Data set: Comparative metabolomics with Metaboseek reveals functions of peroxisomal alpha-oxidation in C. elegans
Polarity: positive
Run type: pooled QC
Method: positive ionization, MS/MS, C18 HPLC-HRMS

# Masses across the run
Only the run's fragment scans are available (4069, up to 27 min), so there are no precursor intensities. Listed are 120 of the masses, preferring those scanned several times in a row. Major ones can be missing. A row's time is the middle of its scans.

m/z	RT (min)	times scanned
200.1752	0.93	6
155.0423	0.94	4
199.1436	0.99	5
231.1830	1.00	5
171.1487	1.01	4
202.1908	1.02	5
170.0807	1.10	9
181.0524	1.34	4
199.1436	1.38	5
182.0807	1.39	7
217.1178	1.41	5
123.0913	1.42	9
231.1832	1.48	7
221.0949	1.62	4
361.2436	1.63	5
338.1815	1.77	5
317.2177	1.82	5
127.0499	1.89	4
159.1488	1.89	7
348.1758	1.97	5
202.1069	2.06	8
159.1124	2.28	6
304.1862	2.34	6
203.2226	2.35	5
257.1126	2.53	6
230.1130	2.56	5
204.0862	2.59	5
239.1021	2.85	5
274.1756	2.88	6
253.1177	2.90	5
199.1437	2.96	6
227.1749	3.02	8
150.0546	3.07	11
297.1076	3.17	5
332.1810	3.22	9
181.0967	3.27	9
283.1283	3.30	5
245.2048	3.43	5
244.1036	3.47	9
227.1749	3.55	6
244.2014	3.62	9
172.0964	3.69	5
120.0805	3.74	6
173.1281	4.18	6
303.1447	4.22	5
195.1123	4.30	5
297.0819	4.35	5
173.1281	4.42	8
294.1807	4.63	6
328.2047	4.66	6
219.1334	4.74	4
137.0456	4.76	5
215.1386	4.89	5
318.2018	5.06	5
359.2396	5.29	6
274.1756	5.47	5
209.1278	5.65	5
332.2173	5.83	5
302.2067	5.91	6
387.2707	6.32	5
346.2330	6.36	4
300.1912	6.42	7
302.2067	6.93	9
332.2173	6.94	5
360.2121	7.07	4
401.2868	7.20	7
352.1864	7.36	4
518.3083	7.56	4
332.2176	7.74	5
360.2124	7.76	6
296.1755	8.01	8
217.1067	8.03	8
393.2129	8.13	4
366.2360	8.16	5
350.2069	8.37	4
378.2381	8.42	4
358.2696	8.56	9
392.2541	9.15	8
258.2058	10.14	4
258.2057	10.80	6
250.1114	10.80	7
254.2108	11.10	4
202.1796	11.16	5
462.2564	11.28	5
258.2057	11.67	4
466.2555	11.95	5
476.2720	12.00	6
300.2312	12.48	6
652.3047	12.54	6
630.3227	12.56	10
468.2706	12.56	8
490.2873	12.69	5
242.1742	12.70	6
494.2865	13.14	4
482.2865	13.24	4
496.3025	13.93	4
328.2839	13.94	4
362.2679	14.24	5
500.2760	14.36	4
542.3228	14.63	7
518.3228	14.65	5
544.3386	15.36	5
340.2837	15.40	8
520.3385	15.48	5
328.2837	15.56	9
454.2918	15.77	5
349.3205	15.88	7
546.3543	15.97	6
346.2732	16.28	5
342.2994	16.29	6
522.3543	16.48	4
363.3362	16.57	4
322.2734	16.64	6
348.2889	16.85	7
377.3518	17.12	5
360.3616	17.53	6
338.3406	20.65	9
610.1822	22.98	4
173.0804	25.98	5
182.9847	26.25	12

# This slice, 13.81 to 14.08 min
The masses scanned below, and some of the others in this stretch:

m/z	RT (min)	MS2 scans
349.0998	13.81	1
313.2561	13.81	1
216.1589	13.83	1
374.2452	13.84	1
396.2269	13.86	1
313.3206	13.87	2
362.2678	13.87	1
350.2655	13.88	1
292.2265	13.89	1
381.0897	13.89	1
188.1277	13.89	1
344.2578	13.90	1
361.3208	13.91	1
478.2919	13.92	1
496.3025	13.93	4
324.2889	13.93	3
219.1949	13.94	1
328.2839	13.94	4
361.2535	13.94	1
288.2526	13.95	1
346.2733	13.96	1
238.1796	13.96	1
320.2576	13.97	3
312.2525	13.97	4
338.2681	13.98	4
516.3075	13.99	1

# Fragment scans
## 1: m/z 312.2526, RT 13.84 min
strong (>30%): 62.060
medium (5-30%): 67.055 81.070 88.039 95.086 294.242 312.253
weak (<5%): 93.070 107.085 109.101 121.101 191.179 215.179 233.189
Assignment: A weak lead: NAE 16:2;O, C18H33NO3, [M+H]+. Confidence 0.60.
Annotated peaks: m/z 62.060 C2H8NO+; m/z 67.055 C5H7+; m/z 81.070 C6H9+; m/z 88.039 C3H6NO2+; m/z 93.070 C7H9+; m/z 95.086 C7H11+; m/z 109.101 C8H13+; m/z 121.101 C9H13+; m/z 191.179 C14H23+; m/z 233.189 C16H25O+; m/z 294.242 C18H32NO2+ loss of H2O; m/z 312.253 C18H34NO3+ precursor

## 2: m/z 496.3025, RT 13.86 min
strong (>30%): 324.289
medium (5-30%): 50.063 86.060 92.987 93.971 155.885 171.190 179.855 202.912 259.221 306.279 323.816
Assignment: Formula candidates: C23H47NO8P+, score 0.42. Fragments with one fitting formula: 86.060 C4H8NO+.

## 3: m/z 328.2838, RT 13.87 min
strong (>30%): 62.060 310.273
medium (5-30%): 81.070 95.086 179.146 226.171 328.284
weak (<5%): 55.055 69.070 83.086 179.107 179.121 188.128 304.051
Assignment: A weak lead: NAE 17:1;O, C19H37NO3, [M+H]+. Confidence 0.90.
Annotated peaks: m/z 62.060 C2H8NO+; m/z 81.070 C6H9+; m/z 95.086 C7H11+; m/z 188.128 C9H18NO3+; m/z 310.273 C19H36NO2+ loss of H2O; m/z 328.284 C19H38NO3+ precursor

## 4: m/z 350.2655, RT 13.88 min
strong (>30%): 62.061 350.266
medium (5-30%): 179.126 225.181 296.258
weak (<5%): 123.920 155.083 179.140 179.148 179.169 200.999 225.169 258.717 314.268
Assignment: Appears at about the same time as scan 3, and the two masses fit one molecule, C19H37NO3, as [M+H]+ there and [M+Na]+ here. A weak lead: NAE 17:1;O, C19H37NO3, [M+Na]+. This ion alone may not settle the call. Confidence 0.87.
Annotated peaks: m/z 62.061 C2H8NO+; m/z 179.140 C10H20NaO+; m/z 296.258 C18H34NO2+ loss of CH3NaO; m/z 314.268 C18H36NO3+ loss of CHNa; m/z 350.266 C19H37NNaO3+ precursor

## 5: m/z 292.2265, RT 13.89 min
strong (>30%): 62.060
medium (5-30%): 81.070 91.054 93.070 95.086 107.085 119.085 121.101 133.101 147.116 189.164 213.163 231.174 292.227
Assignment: Lipid: NAE 16:4 (C18H29NO2, [M+H]+). Double-bond position and branching are not determined.
Annotated peaks: m/z 62.060 C2H8NO+; m/z 81.070 C6H9+; m/z 91.054 C7H7+; m/z 93.070 C7H9+; m/z 95.086 C7H11+; m/z 107.085 C8H11+; m/z 119.085 C9H11+; m/z 121.101 C9H13+; m/z 133.101 C10H13+; m/z 147.116 C11H15+; m/z 189.164 C14H21+; m/z 213.163 C16H21+; m/z 231.174 C16H23O+ loss of C2H7NO; m/z 292.227 C18H30NO2+ precursor

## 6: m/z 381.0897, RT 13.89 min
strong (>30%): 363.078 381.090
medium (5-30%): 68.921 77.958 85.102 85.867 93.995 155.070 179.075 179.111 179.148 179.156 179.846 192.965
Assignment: Formula candidates: C20H17N2O4S+, score 0.14. Neutral losses: H2O to 363.078.

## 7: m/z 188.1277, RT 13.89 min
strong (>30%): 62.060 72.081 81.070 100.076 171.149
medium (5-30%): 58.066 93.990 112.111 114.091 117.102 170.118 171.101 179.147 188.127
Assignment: Likely formula C9H17NO3 ([M+H]+, ion C9H18NO3+). Confidence 0.89.
Annotated peaks: m/z 58.066 C3H8N+; m/z 62.060 C2H8NO+; m/z 72.081 C4H10N+; m/z 81.070 C6H9+; m/z 100.076 C5H10NO+ loss of C4H8O2; m/z 112.111 C7H14N+ loss of C2H4O3; m/z 114.091 C6H12NO+ loss of C3H6O2; m/z 170.118 C9H16NO2+ loss of H2O; m/z 171.101 C9H15O3+ loss of NH3; m/z 188.127 C9H18NO3+ precursor

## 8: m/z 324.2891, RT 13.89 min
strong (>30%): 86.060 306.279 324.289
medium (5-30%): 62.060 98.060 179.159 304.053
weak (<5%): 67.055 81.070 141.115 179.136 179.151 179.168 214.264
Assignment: Ion formula C20H38NO2+; adduct and structure open. Confidence 1.00.
Annotated peaks: m/z 62.060 C2H8NO+; m/z 67.055 C5H7+; m/z 81.070 C6H9+; m/z 86.060 C4H8NO+; m/z 98.060 C5H8NO+; m/z 306.279 C20H36NO+ loss of H2O; m/z 324.289 C20H38NO2+ precursor

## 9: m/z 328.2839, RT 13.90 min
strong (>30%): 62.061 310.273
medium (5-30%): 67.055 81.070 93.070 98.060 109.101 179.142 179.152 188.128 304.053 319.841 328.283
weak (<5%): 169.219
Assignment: A weak lead: NAE 17:1;O, C19H37NO3, [M+H]+. Confidence 0.88.
Annotated peaks: m/z 62.061 C2H8NO+; m/z 67.055 C5H7+; m/z 81.070 C6H9+; m/z 93.070 C7H9+; m/z 98.060 C5H8NO+; m/z 109.101 C8H13+; m/z 179.142 C12H19O+; m/z 188.128 C9H18NO3+; m/z 310.273 C19H36NO2+ loss of H2O; m/z 328.283 C19H38NO3+ precursor

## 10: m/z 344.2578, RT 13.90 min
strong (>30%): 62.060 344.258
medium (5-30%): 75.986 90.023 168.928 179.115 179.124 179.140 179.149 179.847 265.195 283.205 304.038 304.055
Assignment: [M+H]+ of NAE 20:6, C22H33NO2 (rule-based lipid annotation). The chain is known only by its carbons and double bonds.
Annotated peaks: m/z 62.060 C2H8NO+; m/z 265.195 C20H25+; m/z 283.205 C20H27O+ loss of C2H7NO; m/z 344.258 C22H34NO2+ precursor

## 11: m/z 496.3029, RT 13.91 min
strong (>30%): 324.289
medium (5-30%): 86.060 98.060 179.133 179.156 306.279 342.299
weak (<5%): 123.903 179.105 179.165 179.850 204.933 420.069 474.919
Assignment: Likely formula C23H46NO8P ([M+H]+, ion C23H47NO8P+). Confidence 0.76. Class: Glycerophospholipids.
Annotated peaks: m/z 86.060 C4H8NO+; m/z 98.060 C5H8NO+; m/z 306.279 C20H36NO+; m/z 324.289 C20H38NO2+; m/z 342.299 C20H40NO3+

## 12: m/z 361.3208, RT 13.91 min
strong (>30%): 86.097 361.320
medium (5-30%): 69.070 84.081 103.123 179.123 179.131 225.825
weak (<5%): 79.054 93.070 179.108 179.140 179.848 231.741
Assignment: Best ion formula, uncertain: C23H41N2O+. Confidence 0.53.
Annotated peaks: m/z 69.070 C5H9+; m/z 84.081 C5H10N+; m/z 86.097 C5H12N+; m/z 93.070 C7H9+; m/z 103.123 C5H15N2+; m/z 361.320 C23H41N2O+ precursor

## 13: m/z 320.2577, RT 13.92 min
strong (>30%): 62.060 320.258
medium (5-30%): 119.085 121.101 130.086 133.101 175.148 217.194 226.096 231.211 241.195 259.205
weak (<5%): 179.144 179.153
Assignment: NAE 18:4, C20H33NO2, [M+H]+; N-acylethanolamine by its class-specific fragments.
Annotated peaks: m/z 62.060 C2H8NO+; m/z 119.085 C9H11+; m/z 121.101 C9H13+; m/z 130.086 C6H12NO2+; m/z 133.101 C10H13+; m/z 175.148 C13H19+; m/z 217.194 C16H25+; m/z 231.211 C17H27+ loss of C3H7NO2; m/z 241.195 C18H25+; m/z 259.205 C18H27O+ loss of C2H7NO; m/z 320.258 C20H34NO2+ precursor

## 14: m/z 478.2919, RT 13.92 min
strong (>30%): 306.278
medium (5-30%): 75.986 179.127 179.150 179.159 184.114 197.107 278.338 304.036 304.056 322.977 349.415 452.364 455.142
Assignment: Best ion formula, uncertain: C23H45NO7P+. Confidence 0.58. Class: Glycerophospholipids.
Annotated peaks: m/z 179.127 C8H19O4+; m/z 306.278 C20H36NO+
Candidates for C23H44NO7P [M+H]+, with the chance of each: GP-NAE 18:2, CCCCCC=CCC=CCCCCCCCC(=O)NCCOP(=O)(O)OCC(O)CO: 0.44; none of these: 0.56

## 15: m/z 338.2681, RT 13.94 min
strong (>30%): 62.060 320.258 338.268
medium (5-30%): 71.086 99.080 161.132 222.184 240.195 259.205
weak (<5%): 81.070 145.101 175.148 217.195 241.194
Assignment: Likely the lipid NAE 18:3;O (C20H35NO3, [M+H]+). Confidence 0.80.
Annotated peaks: m/z 62.060 C2H8NO+; m/z 71.086 C5H11+; m/z 81.070 C6H9+; m/z 99.080 C6H11O+; m/z 145.101 C11H13+; m/z 161.132 C12H17+; m/z 175.148 C13H19+; m/z 222.184 C14H24NO+; m/z 240.195 C14H26NO2+ loss of C6H10O; m/z 241.194 C18H25+; m/z 259.205 C18H27O+; m/z 320.258 C20H34NO2+ loss of H2O; m/z 338.268 C20H36NO3+ precursor

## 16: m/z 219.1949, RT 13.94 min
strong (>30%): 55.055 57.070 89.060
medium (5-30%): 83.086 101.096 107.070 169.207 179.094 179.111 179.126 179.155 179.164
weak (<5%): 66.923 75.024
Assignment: Tentatively 1-[2-(2-butoxyethoxy)ethoxy]butane, CCCCOCCOCCOCCCC (C12H26O3, [M+H]+). Confidence 0.70. Class: Organooxygen compounds.
Annotated peaks: m/z 55.055 C4H7+; m/z 57.070 C4H9+; m/z 83.086 C6H11+; m/z 101.096 C6H13O+; m/z 107.070 C4H11O3+
Candidates for C12H26O3 [M+H]+, with the chance of each: 1-[2-(2-butoxyethoxy)ethoxy]butane, CCCCOCCOCCOCCCC: 0.70; none of these: 0.30

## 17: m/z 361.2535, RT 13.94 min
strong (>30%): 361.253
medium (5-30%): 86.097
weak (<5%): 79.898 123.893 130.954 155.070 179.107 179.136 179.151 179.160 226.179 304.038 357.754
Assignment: Fragments with one fitting formula: 155.070 C8H11O3+, 86.097 C5H12N+. Possible markers: 86.097 (leucine or isoleucine immonium).

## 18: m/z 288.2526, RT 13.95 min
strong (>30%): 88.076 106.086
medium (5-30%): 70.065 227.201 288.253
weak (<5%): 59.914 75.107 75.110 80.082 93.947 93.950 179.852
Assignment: [M+H]+ of C16H33NO3: Lauryl diethanolamide, CCCCCCCCCCCC(=O)N(CCO)CCO, or an isomer much like it. Confidence 0.99. Class: Fatty Acyls.
Annotated peaks: m/z 70.065 C4H8N+; m/z 88.076 C4H10NO+; m/z 106.086 C4H12NO2+; m/z 227.201 C14H27O2+ loss of C2H7NO; m/z 288.253 C16H34NO3+ precursor
Candidates for C16H33NO3 [M+H]+, with the chance of each: Lauryl diethanolamide, CCCCCCCCCCCC(=O)N(CCO)CCO: 0.16; none of these: 0.84

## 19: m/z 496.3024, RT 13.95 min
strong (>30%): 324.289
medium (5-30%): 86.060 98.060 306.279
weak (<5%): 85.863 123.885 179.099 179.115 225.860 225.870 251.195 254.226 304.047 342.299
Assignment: Likely formula C23H46NO8P ([M+H]+, ion C23H47NO8P+). Confidence 0.77. Class: Glycerophospholipids.
Annotated peaks: m/z 86.060 C4H8NO+; m/z 98.060 C5H8NO+; m/z 306.279 C20H36NO+; m/z 324.289 C20H38NO2+; m/z 342.299 C20H40NO3+

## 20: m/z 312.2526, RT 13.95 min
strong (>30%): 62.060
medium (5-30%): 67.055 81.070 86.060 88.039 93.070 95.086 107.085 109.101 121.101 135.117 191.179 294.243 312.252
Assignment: A weak lead: NAE 16:2;O, C18H33NO3, [M+H]+. Confidence 0.60.
Annotated peaks: m/z 62.060 C2H8NO+; m/z 67.055 C5H7+; m/z 81.070 C6H9+; m/z 86.060 C4H8NO+; m/z 88.039 C3H6NO2+; m/z 93.070 C7H9+; m/z 95.086 C7H11+; m/z 107.085 C8H11+; m/z 109.101 C8H13+; m/z 121.101 C9H13+; m/z 135.117 C10H15+; m/z 191.179 C14H23+; m/z 294.243 C18H32NO2+ loss of H2O; m/z 312.252 C18H34NO3+ precursor

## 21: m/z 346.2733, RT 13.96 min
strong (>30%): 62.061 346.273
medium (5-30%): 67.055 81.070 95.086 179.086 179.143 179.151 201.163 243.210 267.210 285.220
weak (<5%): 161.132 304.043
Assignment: Fragments are those of a N-acylethanolamine. Mass fits NAE 20:5, C22H35NO2, as [M+H]+. The chain is known only by its carbons and double bonds.
Annotated peaks: m/z 62.061 C2H8NO+; m/z 67.055 C5H7+; m/z 81.070 C6H9+; m/z 95.086 C7H11+; m/z 161.132 C12H17+; m/z 179.143 C12H19O+; m/z 201.163 C15H21+; m/z 243.210 C18H27+; m/z 267.210 C20H27+; m/z 285.220 C20H29O+ loss of C2H7NO; m/z 346.273 C22H36NO2+ precursor

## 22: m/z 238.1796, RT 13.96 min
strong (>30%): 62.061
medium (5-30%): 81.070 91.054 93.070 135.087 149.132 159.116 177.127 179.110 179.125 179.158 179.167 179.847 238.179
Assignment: Level 3: NAE 12:3 | C14H23NO2 | [M+H]+. Double-bond position and branching are not determined.
Annotated peaks: m/z 62.061 C2H8NO+; m/z 81.070 C6H9+; m/z 91.054 C7H7+; m/z 93.070 C7H9+; m/z 149.132 C11H17+ loss of C3H7NO2; m/z 159.116 C12H15+; m/z 177.127 C12H17O+ loss of C2H7NO; m/z 238.179 C14H24NO2+ precursor

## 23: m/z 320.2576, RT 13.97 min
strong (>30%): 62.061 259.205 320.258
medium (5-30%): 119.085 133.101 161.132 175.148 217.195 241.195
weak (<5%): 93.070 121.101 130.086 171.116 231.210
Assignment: NAE 18:4, C20H33NO2, [M+H]+; N-acylethanolamine by its class-specific fragments.
Annotated peaks: m/z 62.061 C2H8NO+; m/z 93.070 C7H9+; m/z 119.085 C9H11+; m/z 121.101 C9H13+; m/z 130.086 C6H12NO2+; m/z 133.101 C10H13+; m/z 161.132 C12H17+; m/z 171.116 C13H15+; m/z 175.148 C13H19+; m/z 217.195 C16H25+; m/z 231.210 C17H27+ loss of C3H7NO2; m/z 241.195 C18H25+; m/z 259.205 C18H27O+ loss of C2H7NO; m/z 320.258 C20H34NO2+ precursor

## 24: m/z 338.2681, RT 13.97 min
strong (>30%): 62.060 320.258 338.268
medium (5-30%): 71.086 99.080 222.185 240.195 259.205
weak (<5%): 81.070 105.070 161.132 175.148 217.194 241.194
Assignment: A weak lead: NAE 18:3;O, C20H35NO3, [M+H]+. Confidence 0.67.
Annotated peaks: m/z 62.060 C2H8NO+; m/z 71.086 C5H11+; m/z 99.080 C6H11O+; m/z 161.132 C12H17+; m/z 175.148 C13H19+; m/z 217.194 C16H25+; m/z 222.185 C14H24NO+; m/z 240.195 C14H26NO2+ loss of C6H10O; m/z 241.194 C18H25+; m/z 259.205 C18H27O+; m/z 320.258 C20H34NO2+ loss of H2O; m/z 338.268 C20H36NO3+ precursor

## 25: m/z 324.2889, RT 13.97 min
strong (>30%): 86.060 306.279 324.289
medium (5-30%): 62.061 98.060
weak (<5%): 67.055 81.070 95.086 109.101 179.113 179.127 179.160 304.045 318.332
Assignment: Ion formula C20H38NO2+; adduct and structure open. Confidence 1.00.
Annotated peaks: m/z 62.061 C2H8NO+; m/z 67.055 C5H7+; m/z 81.070 C6H9+; m/z 86.060 C4H8NO+; m/z 95.086 C7H11+; m/z 98.060 C5H8NO+; m/z 109.101 C8H13+; m/z 306.279 C20H36NO+ loss of H2O; m/z 324.289 C20H38NO2+ precursor

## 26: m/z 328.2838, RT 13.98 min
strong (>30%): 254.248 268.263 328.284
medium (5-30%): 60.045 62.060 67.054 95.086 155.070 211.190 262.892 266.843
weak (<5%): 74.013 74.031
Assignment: Ion formula C19H38NO3+; adduct and structure open. Confidence 0.96.
Annotated peaks: m/z 60.045 C2H6NO+; m/z 62.060 C2H8NO+; m/z 67.054 C5H7+; m/z 95.086 C7H11+; m/z 155.070 C8H11O3+; m/z 254.248 C16H32NO+ loss of C3H6O2; m/z 268.263 C17H34NO+ loss of C2H4O2; m/z 328.284 C19H38NO3+ precursor

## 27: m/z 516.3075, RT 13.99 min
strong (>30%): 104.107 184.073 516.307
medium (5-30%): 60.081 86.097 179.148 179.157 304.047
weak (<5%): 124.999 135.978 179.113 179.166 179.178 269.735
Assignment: lysophosphatidylcholine; LPC 18:4; C26H46NO7P; [M+H]+.
Annotated peaks: m/z 60.081 C3H10N+; m/z 86.097 C5H12N+; m/z 104.107 C5H14NO+; m/z 124.999 C2H6O4P+; m/z 184.073 C5H15NO4P+; m/z 516.307 C26H47NO7P+ precursor

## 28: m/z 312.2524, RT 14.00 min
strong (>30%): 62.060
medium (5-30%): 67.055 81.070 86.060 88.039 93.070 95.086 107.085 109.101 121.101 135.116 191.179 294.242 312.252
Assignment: A weak lead: NAE 16:2;O, C18H33NO3, [M+H]+. Confidence 0.61.
Annotated peaks: m/z 62.060 C2H8NO+; m/z 67.055 C5H7+; m/z 81.070 C6H9+; m/z 86.060 C4H8NO+; m/z 88.039 C3H6NO2+; m/z 93.070 C7H9+; m/z 95.086 C7H11+; m/z 107.085 C8H11+; m/z 109.101 C8H13+; m/z 121.101 C9H13+; m/z 135.116 C10H15+; m/z 191.179 C14H23+; m/z 294.242 C18H32NO2+ loss of H2O; m/z 312.252 C18H34NO3+ precursor

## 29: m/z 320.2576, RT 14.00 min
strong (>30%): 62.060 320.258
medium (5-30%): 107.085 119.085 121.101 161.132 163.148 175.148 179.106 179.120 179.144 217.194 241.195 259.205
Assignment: [M+H]+ of NAE 18:4, C20H33NO2 (rule-based lipid annotation).
Annotated peaks: m/z 62.060 C2H8NO+; m/z 107.085 C8H11+; m/z 119.085 C9H11+; m/z 121.101 C9H13+; m/z 161.132 C12H17+; m/z 163.148 C12H19+; m/z 175.148 C13H19+; m/z 179.106 C11H15O2+; m/z 217.194 C16H25+; m/z 241.195 C18H25+; m/z 259.205 C18H27O+ loss of C2H7NO; m/z 320.258 C20H34NO2+ precursor

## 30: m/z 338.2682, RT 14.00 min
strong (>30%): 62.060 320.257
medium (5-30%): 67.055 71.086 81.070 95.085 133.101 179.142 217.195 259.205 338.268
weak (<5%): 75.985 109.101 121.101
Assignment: A weak lead: NAE 18:3;O, C20H35NO3, [M+H]+. Confidence 0.80.
Annotated peaks: m/z 62.060 C2H8NO+; m/z 67.055 C5H7+; m/z 71.086 C5H11+; m/z 81.070 C6H9+; m/z 95.085 C7H11+; m/z 109.101 C8H13+; m/z 121.101 C9H13+; m/z 133.101 C10H13+; m/z 179.142 C12H19O+; m/z 217.195 C16H25+; m/z 259.205 C18H27O+; m/z 320.257 C20H34NO2+ loss of H2O; m/z 338.268 C20H36NO3+ precursor

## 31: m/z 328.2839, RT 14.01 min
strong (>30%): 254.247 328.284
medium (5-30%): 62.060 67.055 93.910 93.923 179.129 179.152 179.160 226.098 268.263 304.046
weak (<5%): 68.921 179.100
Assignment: Ion formula C19H38NO3+; adduct and structure open. Confidence 0.96.
Annotated peaks: m/z 62.060 C2H8NO+; m/z 67.055 C5H7+; m/z 254.247 C16H32NO+ loss of C3H6O2; m/z 268.263 C17H34NO+ loss of C2H4O2; m/z 328.284 C19H38NO3+ precursor

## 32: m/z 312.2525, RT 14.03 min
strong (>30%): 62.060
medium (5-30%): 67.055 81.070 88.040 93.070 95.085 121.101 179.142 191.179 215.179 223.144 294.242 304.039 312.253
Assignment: A weak lead: NAE 16:2;O, C18H33NO3, [M+H]+. Confidence 0.58.
Annotated peaks: m/z 62.060 C2H8NO+; m/z 67.055 C5H7+; m/z 81.070 C6H9+; m/z 88.040 C3H6NO2+; m/z 93.070 C7H9+; m/z 95.085 C7H11+; m/z 121.101 C9H13+; m/z 179.142 C12H19O+; m/z 191.179 C14H23+; m/z 215.179 C16H23+; m/z 294.242 C18H32NO2+ loss of H2O; m/z 312.253 C18H34NO3+ precursor

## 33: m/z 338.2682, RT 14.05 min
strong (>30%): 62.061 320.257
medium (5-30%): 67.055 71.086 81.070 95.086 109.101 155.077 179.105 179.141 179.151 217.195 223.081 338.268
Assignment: Likely formula C20H35NO3 ([M+H]+, ion C20H36NO3+). Confidence 0.95.
Annotated peaks: m/z 62.061 C2H8NO+; m/z 67.055 C5H7+; m/z 71.086 C5H11+; m/z 81.070 C6H9+; m/z 95.086 C7H11+; m/z 109.101 C8H13+; m/z 217.195 C16H25+; m/z 320.257 C20H34NO2+ loss of H2O; m/z 338.268 C20H36NO3+ precursor

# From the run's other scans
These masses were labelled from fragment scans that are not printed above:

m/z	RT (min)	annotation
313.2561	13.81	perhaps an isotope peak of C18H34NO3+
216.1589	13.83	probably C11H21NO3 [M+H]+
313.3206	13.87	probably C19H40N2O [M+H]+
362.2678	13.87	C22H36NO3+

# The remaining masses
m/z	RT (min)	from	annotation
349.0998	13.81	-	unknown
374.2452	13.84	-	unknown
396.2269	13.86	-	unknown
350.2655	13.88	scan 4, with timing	probably [M+Na]+ of the molecule that gives 328.2839 (tentatively NAE 17:1;O)
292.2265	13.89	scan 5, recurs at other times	NAE 16:4, C18H29NO2 [M+H]+ (perhaps background, or a peak's tail)
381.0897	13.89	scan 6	unknown
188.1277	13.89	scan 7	probably C9H17NO3 [M+H]+
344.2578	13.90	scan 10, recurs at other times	NAE 20:6, C22H33NO2 [M+H]+ (perhaps background, or a peak's tail)
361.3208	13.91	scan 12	tentatively C23H41N2O+
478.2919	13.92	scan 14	tentatively C23H45NO7P+
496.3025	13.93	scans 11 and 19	probably C23H46NO8P [M+H]+
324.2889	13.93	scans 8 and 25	C20H38NO2+
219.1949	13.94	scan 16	tentatively 1-[2-(2-butoxyethoxy)ethoxy]butane, C12H26O3 [M+H]+, usually a lab contaminant
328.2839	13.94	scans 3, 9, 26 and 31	tentatively NAE 17:1;O, C19H37NO3 [M+H]+
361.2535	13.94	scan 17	unknown
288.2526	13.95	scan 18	Lauryl diethanolamide or an isomer, C16H33NO3 [M+H]+, usually a lab contaminant
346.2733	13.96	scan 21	NAE 20:5, C22H35NO2 [M+H]+
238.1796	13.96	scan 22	NAE 12:3, C14H23NO2 [M+H]+
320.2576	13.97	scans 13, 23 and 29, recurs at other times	NAE 18:4, C20H33NO2 [M+H]+ (perhaps background, or a peak's tail)
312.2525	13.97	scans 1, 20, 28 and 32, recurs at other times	tentatively NAE 16:2;O, C18H33NO3 [M+H]+ (perhaps background, or a peak's tail)
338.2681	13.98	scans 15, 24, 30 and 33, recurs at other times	likely NAE 18:3;O, C20H35NO3 [M+H]+ (perhaps background, or a peak's tail)
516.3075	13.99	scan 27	LPC 18:4, C26H46NO7P [M+H]+

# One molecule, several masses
- At 13.94 min, 2 masses probably come from one molecule, tentatively NAE 17:1;O (C19H37NO3): 328.2839 [M+H]+ and 350.2655 [M+Na]+.